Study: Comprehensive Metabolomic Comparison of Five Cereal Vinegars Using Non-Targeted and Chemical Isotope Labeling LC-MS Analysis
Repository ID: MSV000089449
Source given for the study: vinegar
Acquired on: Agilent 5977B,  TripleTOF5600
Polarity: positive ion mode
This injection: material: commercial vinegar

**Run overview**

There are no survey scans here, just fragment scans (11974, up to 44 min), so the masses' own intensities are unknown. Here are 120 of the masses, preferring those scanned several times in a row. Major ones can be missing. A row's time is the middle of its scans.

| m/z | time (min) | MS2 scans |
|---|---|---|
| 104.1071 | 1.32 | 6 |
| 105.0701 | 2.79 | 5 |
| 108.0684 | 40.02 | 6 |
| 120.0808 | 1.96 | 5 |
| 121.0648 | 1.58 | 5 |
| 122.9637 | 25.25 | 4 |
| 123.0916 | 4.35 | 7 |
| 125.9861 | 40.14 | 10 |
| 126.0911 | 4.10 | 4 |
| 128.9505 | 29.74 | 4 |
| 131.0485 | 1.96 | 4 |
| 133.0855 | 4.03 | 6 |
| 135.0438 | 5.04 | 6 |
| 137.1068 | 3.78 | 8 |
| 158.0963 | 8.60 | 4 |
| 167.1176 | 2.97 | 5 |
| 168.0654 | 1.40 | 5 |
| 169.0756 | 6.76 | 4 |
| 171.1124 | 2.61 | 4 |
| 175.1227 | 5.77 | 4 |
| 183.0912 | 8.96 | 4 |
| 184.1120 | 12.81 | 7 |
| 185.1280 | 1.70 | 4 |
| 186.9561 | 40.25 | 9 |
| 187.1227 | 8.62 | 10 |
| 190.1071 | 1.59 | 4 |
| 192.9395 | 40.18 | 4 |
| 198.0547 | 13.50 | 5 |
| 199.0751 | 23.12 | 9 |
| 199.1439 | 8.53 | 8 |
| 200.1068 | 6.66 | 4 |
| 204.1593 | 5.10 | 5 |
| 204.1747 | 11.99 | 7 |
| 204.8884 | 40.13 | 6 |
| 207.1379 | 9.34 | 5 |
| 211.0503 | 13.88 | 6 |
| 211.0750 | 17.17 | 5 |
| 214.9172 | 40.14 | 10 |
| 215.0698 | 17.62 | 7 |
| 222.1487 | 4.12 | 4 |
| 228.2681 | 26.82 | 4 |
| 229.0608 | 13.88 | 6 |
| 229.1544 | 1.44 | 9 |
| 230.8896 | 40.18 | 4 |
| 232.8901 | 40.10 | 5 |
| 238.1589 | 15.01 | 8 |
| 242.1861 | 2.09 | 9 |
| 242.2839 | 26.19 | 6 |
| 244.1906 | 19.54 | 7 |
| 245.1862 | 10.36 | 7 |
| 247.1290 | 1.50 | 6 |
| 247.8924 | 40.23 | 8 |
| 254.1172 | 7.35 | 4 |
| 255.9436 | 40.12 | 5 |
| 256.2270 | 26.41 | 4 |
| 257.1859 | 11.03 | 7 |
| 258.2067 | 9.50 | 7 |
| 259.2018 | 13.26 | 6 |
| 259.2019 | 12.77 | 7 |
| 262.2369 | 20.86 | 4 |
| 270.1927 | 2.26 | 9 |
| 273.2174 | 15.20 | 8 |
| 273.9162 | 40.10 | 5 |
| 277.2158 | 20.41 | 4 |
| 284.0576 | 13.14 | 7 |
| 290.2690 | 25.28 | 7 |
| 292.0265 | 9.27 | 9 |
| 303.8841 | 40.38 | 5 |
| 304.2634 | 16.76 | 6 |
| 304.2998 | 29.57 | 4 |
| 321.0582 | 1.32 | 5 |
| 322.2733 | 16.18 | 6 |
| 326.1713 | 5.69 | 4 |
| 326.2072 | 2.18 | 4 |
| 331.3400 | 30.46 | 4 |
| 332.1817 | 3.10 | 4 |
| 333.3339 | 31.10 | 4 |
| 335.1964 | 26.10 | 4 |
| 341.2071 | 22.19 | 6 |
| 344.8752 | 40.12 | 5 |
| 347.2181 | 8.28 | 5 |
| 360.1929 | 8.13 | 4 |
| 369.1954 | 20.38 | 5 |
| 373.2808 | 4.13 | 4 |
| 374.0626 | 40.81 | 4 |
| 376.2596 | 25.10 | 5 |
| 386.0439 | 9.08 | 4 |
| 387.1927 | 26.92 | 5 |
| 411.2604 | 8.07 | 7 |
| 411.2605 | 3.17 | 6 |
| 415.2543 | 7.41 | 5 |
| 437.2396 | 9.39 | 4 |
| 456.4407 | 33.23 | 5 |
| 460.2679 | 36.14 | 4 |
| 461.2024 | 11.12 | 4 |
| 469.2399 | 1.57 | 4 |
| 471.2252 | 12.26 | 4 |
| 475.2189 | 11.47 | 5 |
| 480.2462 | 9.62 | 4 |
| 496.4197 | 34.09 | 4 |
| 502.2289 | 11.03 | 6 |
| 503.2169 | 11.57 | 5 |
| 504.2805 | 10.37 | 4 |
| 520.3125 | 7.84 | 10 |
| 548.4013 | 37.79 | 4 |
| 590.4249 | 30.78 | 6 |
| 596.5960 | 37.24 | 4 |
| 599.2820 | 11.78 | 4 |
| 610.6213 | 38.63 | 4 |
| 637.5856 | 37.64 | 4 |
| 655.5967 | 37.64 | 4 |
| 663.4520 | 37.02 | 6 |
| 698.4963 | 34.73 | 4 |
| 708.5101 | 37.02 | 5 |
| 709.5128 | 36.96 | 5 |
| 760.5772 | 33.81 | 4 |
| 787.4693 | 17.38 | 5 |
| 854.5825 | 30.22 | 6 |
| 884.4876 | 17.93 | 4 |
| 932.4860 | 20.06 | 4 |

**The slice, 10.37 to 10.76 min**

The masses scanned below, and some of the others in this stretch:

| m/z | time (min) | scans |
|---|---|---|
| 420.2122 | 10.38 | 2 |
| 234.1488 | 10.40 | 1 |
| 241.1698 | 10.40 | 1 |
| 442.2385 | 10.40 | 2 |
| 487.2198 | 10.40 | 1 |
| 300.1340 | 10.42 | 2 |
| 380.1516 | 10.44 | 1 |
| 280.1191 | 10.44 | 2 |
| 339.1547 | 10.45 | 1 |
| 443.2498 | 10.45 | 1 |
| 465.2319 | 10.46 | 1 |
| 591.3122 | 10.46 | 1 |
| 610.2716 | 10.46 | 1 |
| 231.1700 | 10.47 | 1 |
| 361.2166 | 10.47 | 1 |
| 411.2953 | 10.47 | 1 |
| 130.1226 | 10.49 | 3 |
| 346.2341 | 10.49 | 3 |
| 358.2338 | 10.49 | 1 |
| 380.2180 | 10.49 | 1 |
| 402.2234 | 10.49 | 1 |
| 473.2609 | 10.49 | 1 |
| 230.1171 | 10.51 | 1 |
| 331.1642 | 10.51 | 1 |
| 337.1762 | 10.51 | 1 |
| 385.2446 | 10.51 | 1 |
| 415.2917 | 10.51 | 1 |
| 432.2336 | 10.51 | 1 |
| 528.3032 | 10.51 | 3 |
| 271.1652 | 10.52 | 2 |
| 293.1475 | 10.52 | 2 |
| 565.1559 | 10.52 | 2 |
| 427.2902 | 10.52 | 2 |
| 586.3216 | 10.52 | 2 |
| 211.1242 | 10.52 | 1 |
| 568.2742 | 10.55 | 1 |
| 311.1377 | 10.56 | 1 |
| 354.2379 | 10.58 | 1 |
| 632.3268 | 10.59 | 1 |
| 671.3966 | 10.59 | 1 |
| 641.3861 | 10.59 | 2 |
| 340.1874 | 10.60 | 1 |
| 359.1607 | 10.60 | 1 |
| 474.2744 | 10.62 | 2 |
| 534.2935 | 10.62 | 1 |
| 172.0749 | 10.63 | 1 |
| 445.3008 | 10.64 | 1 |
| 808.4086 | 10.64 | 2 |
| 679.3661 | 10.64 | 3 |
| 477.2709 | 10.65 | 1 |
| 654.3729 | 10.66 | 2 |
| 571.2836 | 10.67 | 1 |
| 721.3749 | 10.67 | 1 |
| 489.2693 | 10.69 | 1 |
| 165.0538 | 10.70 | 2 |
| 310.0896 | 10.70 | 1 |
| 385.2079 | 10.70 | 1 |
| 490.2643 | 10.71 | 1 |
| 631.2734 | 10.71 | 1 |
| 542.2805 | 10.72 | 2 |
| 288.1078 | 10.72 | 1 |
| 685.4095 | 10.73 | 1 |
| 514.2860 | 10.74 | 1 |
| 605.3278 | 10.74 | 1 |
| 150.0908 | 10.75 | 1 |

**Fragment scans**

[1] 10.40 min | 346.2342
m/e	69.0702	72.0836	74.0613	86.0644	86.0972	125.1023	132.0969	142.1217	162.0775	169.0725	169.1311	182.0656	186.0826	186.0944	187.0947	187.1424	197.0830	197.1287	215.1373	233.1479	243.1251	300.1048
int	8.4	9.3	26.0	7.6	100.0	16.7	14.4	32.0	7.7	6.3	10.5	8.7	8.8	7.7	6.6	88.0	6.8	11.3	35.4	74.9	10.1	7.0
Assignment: Composition C16H32N3O5+; not identified further. This scan alone may not settle the call.

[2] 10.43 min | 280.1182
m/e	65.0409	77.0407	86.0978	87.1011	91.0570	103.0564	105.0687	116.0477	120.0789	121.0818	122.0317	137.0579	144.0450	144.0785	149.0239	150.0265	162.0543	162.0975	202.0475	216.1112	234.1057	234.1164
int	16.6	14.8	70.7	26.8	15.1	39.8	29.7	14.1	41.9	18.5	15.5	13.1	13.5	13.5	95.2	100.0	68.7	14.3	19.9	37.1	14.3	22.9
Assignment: Ion C14H18NO5+, likely [M+H]+ of C14H17NO5; structure open.

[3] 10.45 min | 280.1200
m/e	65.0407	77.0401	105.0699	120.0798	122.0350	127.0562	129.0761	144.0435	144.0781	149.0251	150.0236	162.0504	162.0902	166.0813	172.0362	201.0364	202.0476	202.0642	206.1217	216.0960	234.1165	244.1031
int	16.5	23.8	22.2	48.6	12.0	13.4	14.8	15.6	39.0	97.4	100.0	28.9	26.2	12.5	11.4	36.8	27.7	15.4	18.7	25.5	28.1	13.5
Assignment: Losses from the precursor: CH2O2 to 234.1165, C2H2O3 to 206.1217, C8H13NO5 to 77.0401. Fragments with one fitting formula: 105.0699 C8H9+.

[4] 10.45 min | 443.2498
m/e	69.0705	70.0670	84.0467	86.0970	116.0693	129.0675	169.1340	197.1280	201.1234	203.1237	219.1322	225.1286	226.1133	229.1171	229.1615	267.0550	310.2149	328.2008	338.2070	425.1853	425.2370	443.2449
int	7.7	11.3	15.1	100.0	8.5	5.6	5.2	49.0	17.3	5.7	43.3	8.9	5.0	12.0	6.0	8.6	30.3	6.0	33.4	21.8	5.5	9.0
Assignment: Composition C20H35N4O7+; not identified further. (p = 0.92).
Peak assignments:
  69.0705: C5H9+
  86.0970: C5H12N+
  169.1340: C9H17N2O+
  197.1280: C10H17N2O2+
  201.1234: C9H17N2O3+
  225.1286: C16H17O+
  229.1171: C10H17N2O4+
  328.2008: C19H26N3O2+
  338.2070: C17H28N3O4+ (loss of C3H7NO3)

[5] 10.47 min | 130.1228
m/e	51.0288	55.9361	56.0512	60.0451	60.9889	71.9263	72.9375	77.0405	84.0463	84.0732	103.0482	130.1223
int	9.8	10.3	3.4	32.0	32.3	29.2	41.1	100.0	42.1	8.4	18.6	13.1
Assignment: Ion C7H16NO+, likely [M+H]+ of C7H15NO; structure open. Much of the strong signal is not assigned to this ion.

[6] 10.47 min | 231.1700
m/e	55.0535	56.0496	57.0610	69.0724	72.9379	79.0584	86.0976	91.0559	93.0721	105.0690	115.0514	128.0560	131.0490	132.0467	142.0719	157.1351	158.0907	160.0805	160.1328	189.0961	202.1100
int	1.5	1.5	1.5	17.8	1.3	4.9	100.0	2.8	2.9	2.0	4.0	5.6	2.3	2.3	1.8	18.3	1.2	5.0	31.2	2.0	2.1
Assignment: Ion C11H23N2O3+, likely [M+H]+ of C11H22N2O3; structure open. (p = 0.82).
Peak assignments:
  86.0976: C5H12N+ (loss of C6H11NO3)
  160.1328: C8H18NO2+ (loss of C3H5NO)

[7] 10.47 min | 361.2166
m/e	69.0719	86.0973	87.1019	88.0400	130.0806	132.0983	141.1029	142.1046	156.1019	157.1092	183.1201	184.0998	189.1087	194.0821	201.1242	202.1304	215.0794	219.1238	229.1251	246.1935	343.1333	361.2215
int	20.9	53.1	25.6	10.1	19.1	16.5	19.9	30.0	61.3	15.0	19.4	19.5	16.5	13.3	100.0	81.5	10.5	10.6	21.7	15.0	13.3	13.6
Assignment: Fragments with one fitting formula: 141.1029 C7H13N2O+, 88.0400 C3H6NO2+, 86.0973 C5H12N+. Possible markers: 86.0973 (leucine or isoleucine immonium).

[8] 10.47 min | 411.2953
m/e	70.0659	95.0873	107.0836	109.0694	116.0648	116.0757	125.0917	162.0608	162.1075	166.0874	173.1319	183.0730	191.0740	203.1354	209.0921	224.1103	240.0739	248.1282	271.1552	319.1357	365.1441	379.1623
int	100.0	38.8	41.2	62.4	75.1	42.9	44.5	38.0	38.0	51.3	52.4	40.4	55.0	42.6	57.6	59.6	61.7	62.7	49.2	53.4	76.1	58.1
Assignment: Fragments with one fitting formula: 70.0659 C4H8N+. Possible markers: 70.0659 (proline immonium).

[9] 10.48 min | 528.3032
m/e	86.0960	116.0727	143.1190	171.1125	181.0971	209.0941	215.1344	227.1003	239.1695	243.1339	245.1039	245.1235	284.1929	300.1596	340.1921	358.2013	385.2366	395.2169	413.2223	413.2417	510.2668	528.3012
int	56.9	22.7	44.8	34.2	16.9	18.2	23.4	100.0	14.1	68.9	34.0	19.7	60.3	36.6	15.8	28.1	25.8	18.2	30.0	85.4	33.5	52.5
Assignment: Ion C24H42N5O8+, likely [M+H]+ of C24H41N5O8; structure open. (p = 0.96).
Peak assignments:
  86.0960: C5H12N+
  143.1190: C7H15N2O+
  171.1125: C8H15N2O2+
  181.0971: C9H13N2O2+
  209.0941: C13H11N3+•
  243.1339: C11H19N2O4+
  245.1235: C9H17N4O4+
  284.1929: C9H26N5O5+
  340.1921: C21H26NO3+
  358.2013: C21H28NO4+
  413.2417: C19H33N4O6+ (loss of C5H9NO2)
  510.2668: C24H38N4O8+•
  528.3012: C24H42N5O8+ (precursor)

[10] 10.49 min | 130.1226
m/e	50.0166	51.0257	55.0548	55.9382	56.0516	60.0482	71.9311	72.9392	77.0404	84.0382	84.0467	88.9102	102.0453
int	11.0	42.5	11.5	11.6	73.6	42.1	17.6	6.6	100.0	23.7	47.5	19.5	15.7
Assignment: Best ion formula, uncertain: C7H16NO+. Much of the strong signal is not assigned to this ion.

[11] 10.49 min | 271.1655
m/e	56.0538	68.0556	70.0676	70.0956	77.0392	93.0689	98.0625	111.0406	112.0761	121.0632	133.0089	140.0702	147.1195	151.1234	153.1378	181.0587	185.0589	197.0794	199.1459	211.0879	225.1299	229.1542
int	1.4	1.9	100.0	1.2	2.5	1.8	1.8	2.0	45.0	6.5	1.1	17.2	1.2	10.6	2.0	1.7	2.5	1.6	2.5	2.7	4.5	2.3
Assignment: Best ion formula, uncertain: C13H23N2O4+. This ion alone may not settle the call. Much of the strong signal is not assigned to this ion.

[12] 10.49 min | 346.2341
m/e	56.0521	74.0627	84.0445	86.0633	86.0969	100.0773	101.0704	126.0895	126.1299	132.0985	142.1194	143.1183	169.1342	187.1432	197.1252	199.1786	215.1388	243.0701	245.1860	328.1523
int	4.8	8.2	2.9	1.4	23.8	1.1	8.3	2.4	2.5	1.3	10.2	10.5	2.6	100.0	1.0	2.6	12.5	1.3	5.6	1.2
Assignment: [M+H]+ of C16H31N3O5; a weak lead is Thr-Ile-Leu, CCC(C)C(NC(=O)C(N)C(C)O)C(=O)NC(CC(C)C)C(=O)O or something close to it. (p = 0.51). Likely class: Polypeptides.
Peak assignments:
  86.0969: C5H12N+
  101.0704: C4H9N2O+
  143.1183: C7H15N2O+
  187.1432: C9H19N2O2+ (loss of C7H13NO3)
  215.1388: C10H19N2O3+ (loss of C6H13NO2)
  245.1860: C12H25N2O3+ (loss of C4H7NO2)
Candidates for C16H31N3O5 [M+H]+, with the chance of each:
  0.04 Thr-Ile-Leu, CCC(C)C(NC(=O)C(N)C(C)O)C(=O)NC(CC(C)C)C(=O)O
  0.04 Thr-Ile-Ile, CCC(C)C(NC(=O)C(NC(=O)C(N)C(C)O)C(C)CC)C(=O)O
  0.04 Thr-Leu-Leu, CC(C)CC(NC(=O)C(CC(C)C)NC(=O)C(N)C(C)O)C(=O)O
  0.04 Thr-Leu-Ile, CCC(C)C(NC(=O)C(CC(C)C)NC(=O)C(N)C(C)O)C(=O)O
  0.84 none of these

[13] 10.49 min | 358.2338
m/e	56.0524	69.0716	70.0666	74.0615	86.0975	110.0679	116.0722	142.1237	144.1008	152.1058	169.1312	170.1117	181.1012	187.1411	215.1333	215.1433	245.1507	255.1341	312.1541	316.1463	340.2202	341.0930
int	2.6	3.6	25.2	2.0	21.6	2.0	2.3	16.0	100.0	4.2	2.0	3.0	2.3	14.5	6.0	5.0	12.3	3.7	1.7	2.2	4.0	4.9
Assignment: Fragments with one fitting formula: 142.1237 C8H16NO+, 86.0975 C5H12N+. Possible markers: 86.0975 (leucine or isoleucine immonium).

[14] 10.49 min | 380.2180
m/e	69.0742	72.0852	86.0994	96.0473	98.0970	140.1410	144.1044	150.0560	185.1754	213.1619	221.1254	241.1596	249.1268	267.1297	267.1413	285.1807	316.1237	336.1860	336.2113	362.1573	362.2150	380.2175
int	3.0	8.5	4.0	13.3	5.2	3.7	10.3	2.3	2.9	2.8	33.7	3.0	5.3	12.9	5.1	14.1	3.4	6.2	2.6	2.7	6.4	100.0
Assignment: Fragments with one fitting formula: 98.0970 C6H12N+.

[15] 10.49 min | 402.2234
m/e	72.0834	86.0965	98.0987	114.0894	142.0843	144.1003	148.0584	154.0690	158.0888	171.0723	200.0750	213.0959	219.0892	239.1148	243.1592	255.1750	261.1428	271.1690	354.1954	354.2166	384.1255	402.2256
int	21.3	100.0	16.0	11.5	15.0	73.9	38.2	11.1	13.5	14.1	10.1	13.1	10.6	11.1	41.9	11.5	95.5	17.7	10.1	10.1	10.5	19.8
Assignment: Fragments with one fitting formula: 86.0965 C5H12N+. Possible markers: 86.0965 (leucine or isoleucine immonium).

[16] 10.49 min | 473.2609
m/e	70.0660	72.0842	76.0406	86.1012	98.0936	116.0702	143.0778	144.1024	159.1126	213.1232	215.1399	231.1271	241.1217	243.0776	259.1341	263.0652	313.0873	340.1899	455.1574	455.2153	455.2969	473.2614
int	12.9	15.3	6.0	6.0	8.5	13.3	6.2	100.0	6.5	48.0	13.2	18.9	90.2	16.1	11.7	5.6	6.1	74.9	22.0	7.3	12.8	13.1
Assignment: Fragments with one fitting formula: 116.0702 C5H10NO2+, 70.0660 C4H8N+.

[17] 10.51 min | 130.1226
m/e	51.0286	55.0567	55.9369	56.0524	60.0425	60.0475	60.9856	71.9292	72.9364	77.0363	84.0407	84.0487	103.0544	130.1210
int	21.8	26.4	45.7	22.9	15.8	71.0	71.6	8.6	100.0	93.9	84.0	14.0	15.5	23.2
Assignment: Best ion formula, uncertain: C7H16NO+. Much of the strong signal is not assigned to this ion.

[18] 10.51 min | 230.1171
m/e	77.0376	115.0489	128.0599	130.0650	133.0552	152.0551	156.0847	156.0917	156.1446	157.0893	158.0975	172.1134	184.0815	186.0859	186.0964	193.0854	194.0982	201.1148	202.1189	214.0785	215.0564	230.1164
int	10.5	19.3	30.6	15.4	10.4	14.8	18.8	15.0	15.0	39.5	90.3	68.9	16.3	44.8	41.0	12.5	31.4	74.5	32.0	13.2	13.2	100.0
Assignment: Ion C14H16NO2+, likely [M+H]+ of C14H15NO2; structure open.

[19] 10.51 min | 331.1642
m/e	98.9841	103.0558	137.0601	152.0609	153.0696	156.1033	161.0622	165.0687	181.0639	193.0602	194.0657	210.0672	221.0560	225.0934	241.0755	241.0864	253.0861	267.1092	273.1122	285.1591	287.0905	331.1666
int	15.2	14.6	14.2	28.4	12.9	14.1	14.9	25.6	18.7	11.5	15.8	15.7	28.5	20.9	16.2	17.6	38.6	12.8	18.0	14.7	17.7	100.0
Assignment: Losses from the precursor: CH2O2 to 285.1591.

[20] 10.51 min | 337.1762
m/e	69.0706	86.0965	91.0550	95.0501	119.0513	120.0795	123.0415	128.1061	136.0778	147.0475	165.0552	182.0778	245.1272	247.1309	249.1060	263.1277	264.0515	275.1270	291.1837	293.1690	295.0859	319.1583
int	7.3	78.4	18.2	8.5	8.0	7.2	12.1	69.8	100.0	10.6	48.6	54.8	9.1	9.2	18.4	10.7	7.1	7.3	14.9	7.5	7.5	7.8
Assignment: Fragments with one fitting formula: 95.0501 C6H7O+, 91.0550 C7H7+, 86.0965 C5H12N+, 69.0706 C5H9+. Possible markers: 91.0550 (benzyl or tropylium), 86.0965 (leucine or isoleucine immonium).

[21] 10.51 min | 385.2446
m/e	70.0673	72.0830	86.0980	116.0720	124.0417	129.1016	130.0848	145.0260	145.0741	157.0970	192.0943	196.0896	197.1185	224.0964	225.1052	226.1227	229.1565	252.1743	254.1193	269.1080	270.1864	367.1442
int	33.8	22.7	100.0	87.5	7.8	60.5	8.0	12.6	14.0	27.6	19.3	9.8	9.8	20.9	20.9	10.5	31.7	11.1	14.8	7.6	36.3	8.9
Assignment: Best ion formula, uncertain: C18H33N4O5+. This spectrum alone may not be enough to confirm it.

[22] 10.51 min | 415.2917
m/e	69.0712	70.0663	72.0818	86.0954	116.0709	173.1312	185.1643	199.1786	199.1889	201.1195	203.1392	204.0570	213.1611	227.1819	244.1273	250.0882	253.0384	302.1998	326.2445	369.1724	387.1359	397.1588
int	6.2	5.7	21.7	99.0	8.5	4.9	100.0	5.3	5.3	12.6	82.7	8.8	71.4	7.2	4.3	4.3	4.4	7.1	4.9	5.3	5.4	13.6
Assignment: Ion C20H39N4O5+, likely [M+H]+ of C20H38N4O5; structure open. (p = 0.95). Likely class: Polypeptides.
Peak assignments:
  70.0663: C4H8N+
  72.0818: C4H10N+
  86.0954: C5H12N+
  116.0709: C5H10NO2+
  185.1643: C10H21N2O+
  203.1392: C9H19N2O3+
  213.1611: C11H21N2O2+
  326.2445: C17H32N3O3+ (loss of C3H7NO2)

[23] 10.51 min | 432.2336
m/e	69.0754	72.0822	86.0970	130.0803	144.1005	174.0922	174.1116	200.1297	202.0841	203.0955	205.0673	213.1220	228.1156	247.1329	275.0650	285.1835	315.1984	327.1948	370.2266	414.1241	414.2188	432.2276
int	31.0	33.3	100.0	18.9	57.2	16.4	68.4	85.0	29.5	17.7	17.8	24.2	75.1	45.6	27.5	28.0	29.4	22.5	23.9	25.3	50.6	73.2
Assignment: Fragments with one fitting formula: 86.0970 C5H12N+. Possible markers: 86.0970 (leucine or isoleucine immonium).

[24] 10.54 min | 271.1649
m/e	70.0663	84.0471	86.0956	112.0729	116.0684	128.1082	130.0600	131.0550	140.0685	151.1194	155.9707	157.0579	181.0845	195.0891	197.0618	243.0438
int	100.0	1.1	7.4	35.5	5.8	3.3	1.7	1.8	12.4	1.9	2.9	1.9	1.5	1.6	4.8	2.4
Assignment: Best ion formula, uncertain: C13H23N2O4+. This ion alone may not settle the call. (p = 0.85).
Peak assignments:
  70.0663: C4H8N+
  86.0956: C5H12N+ (loss of C8H11NO4)

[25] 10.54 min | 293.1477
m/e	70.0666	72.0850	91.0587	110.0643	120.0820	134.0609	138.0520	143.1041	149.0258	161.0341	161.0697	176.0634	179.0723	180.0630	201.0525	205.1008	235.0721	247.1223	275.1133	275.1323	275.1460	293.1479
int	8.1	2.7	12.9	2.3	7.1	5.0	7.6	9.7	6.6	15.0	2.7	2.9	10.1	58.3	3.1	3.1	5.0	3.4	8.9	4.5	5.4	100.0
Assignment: Best ion formula, uncertain: C13H22N2NaO4+. This scan alone may not settle the call. (p = 0.84).
Peak assignments:
  120.0820: C8H10N+ (loss of C5H12NNaO4)
  134.0609: C8H8NO+
  138.0520: C5H9NNaO2+ (loss of C8H13NO2)
  161.0697: C7H10N2NaO+ (loss of C6H12O3)
  180.0630: C7H11NNaO3+ (loss of C6H11NO)
  293.1479: C13H22N2NaO4+ (precursor)

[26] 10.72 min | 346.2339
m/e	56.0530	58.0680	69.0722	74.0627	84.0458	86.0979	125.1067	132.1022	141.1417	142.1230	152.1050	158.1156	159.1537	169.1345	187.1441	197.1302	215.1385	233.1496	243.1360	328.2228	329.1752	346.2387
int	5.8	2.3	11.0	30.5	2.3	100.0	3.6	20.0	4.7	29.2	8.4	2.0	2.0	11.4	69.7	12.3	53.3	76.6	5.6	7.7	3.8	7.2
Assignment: Composition C16H32N3O5+; not identified further. (p = 1.00). Likely class: Polypeptides.
Peak assignments:
  132.1022: C6H14NO2+
  142.1230: C8H16NO+
  169.1345: C9H17N2O+ (loss of C7H15NO4)
  187.1441: C9H19N2O2+ (loss of C7H13NO3)
  215.1385: C10H19N2O3+ (loss of C6H13NO2)
  233.1496: C10H21N2O4+ (loss of C6H11NO)
  243.1360: C11H19N2O4+ (loss of C5H13NO)
  328.2228: C16H30N3O4+ (loss of H2O)

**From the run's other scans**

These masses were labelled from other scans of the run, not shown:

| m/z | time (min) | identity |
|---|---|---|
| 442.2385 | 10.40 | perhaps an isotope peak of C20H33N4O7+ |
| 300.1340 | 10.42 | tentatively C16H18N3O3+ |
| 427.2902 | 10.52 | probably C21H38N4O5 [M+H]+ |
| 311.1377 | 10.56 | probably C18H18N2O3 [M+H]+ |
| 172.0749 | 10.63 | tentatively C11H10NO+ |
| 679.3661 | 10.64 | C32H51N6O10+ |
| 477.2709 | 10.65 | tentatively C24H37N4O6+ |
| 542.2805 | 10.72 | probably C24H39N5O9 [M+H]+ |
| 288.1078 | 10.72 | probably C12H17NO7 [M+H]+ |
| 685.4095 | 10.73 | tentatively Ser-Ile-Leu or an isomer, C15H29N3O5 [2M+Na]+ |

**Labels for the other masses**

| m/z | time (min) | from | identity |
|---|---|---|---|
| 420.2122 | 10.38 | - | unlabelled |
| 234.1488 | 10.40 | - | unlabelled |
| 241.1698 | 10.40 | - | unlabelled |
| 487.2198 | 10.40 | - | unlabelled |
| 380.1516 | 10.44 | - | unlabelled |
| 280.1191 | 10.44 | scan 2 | probably C14H17NO5 [M+H]+ |
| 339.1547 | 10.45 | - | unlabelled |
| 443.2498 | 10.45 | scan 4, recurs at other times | C20H35N4O7+ (perhaps background, or a peak's tail) |
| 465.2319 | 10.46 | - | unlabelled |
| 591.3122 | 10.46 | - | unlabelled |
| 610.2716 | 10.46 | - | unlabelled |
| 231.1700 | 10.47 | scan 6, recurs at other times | probably C11H22N2O3 [M+H]+ (perhaps background, or a peak's tail) |
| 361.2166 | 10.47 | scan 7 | unlabelled |
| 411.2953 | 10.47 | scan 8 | unlabelled |
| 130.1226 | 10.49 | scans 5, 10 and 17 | probably C7H15NO [M+H]+ (the spectrum may be mixed) |
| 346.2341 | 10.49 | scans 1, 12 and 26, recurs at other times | tentatively Thr-Ile-Leu or an isomer, C16H31N3O5 [M+H]+ (perhaps background, or a peak's tail) |
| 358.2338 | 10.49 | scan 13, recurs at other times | unlabelled (perhaps background, or a peak's tail) |
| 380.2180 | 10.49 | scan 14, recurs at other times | unlabelled (perhaps background, or a peak's tail) |
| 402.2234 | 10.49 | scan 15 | unlabelled |
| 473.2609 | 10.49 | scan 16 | unlabelled |
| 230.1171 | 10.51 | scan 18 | probably C14H15NO2 [M+H]+ |
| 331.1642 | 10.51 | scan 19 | unlabelled |
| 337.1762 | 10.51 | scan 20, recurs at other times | unlabelled (perhaps background, or a peak's tail) |
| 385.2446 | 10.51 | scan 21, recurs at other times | tentatively C18H33N4O5+ (perhaps background, or a peak's tail) |
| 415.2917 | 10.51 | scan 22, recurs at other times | probably C20H38N4O5 [M+H]+ (perhaps background, or a peak's tail) |
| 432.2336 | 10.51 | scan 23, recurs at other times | unlabelled (perhaps background, or a peak's tail) |
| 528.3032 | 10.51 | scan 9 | probably C24H41N5O8 [M+H]+ |
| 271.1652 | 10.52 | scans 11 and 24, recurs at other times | tentatively C13H23N2O4+ (the spectrum may be mixed) (perhaps background, or a peak's tail) |
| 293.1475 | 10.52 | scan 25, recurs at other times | tentatively C13H22N2NaO4+ (perhaps background, or a peak's tail) |
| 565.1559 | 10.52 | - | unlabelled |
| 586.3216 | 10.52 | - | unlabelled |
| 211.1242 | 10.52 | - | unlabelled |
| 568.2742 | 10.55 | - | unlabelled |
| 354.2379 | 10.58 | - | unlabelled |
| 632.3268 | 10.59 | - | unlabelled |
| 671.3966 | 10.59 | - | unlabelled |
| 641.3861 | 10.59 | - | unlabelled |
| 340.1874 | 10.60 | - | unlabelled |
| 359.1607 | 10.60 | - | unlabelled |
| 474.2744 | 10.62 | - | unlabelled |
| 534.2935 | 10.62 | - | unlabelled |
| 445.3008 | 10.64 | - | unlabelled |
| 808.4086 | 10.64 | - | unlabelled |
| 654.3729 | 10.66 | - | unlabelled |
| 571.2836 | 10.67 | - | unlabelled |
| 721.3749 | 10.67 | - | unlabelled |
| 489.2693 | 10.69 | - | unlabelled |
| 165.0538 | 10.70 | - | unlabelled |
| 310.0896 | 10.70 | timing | probably [M+Na]+ of the molecule that gives 288.1078 (C12H17NO7) |
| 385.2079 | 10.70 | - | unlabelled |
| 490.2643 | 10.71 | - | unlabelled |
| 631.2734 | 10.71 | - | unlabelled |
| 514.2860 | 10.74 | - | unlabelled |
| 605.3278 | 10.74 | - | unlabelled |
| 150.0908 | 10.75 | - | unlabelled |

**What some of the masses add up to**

- At 10.72 min, 2 masses probably come from one molecule, C12H17NO7: 288.1078 [M+H]+ and 310.0896 [M+Na]+.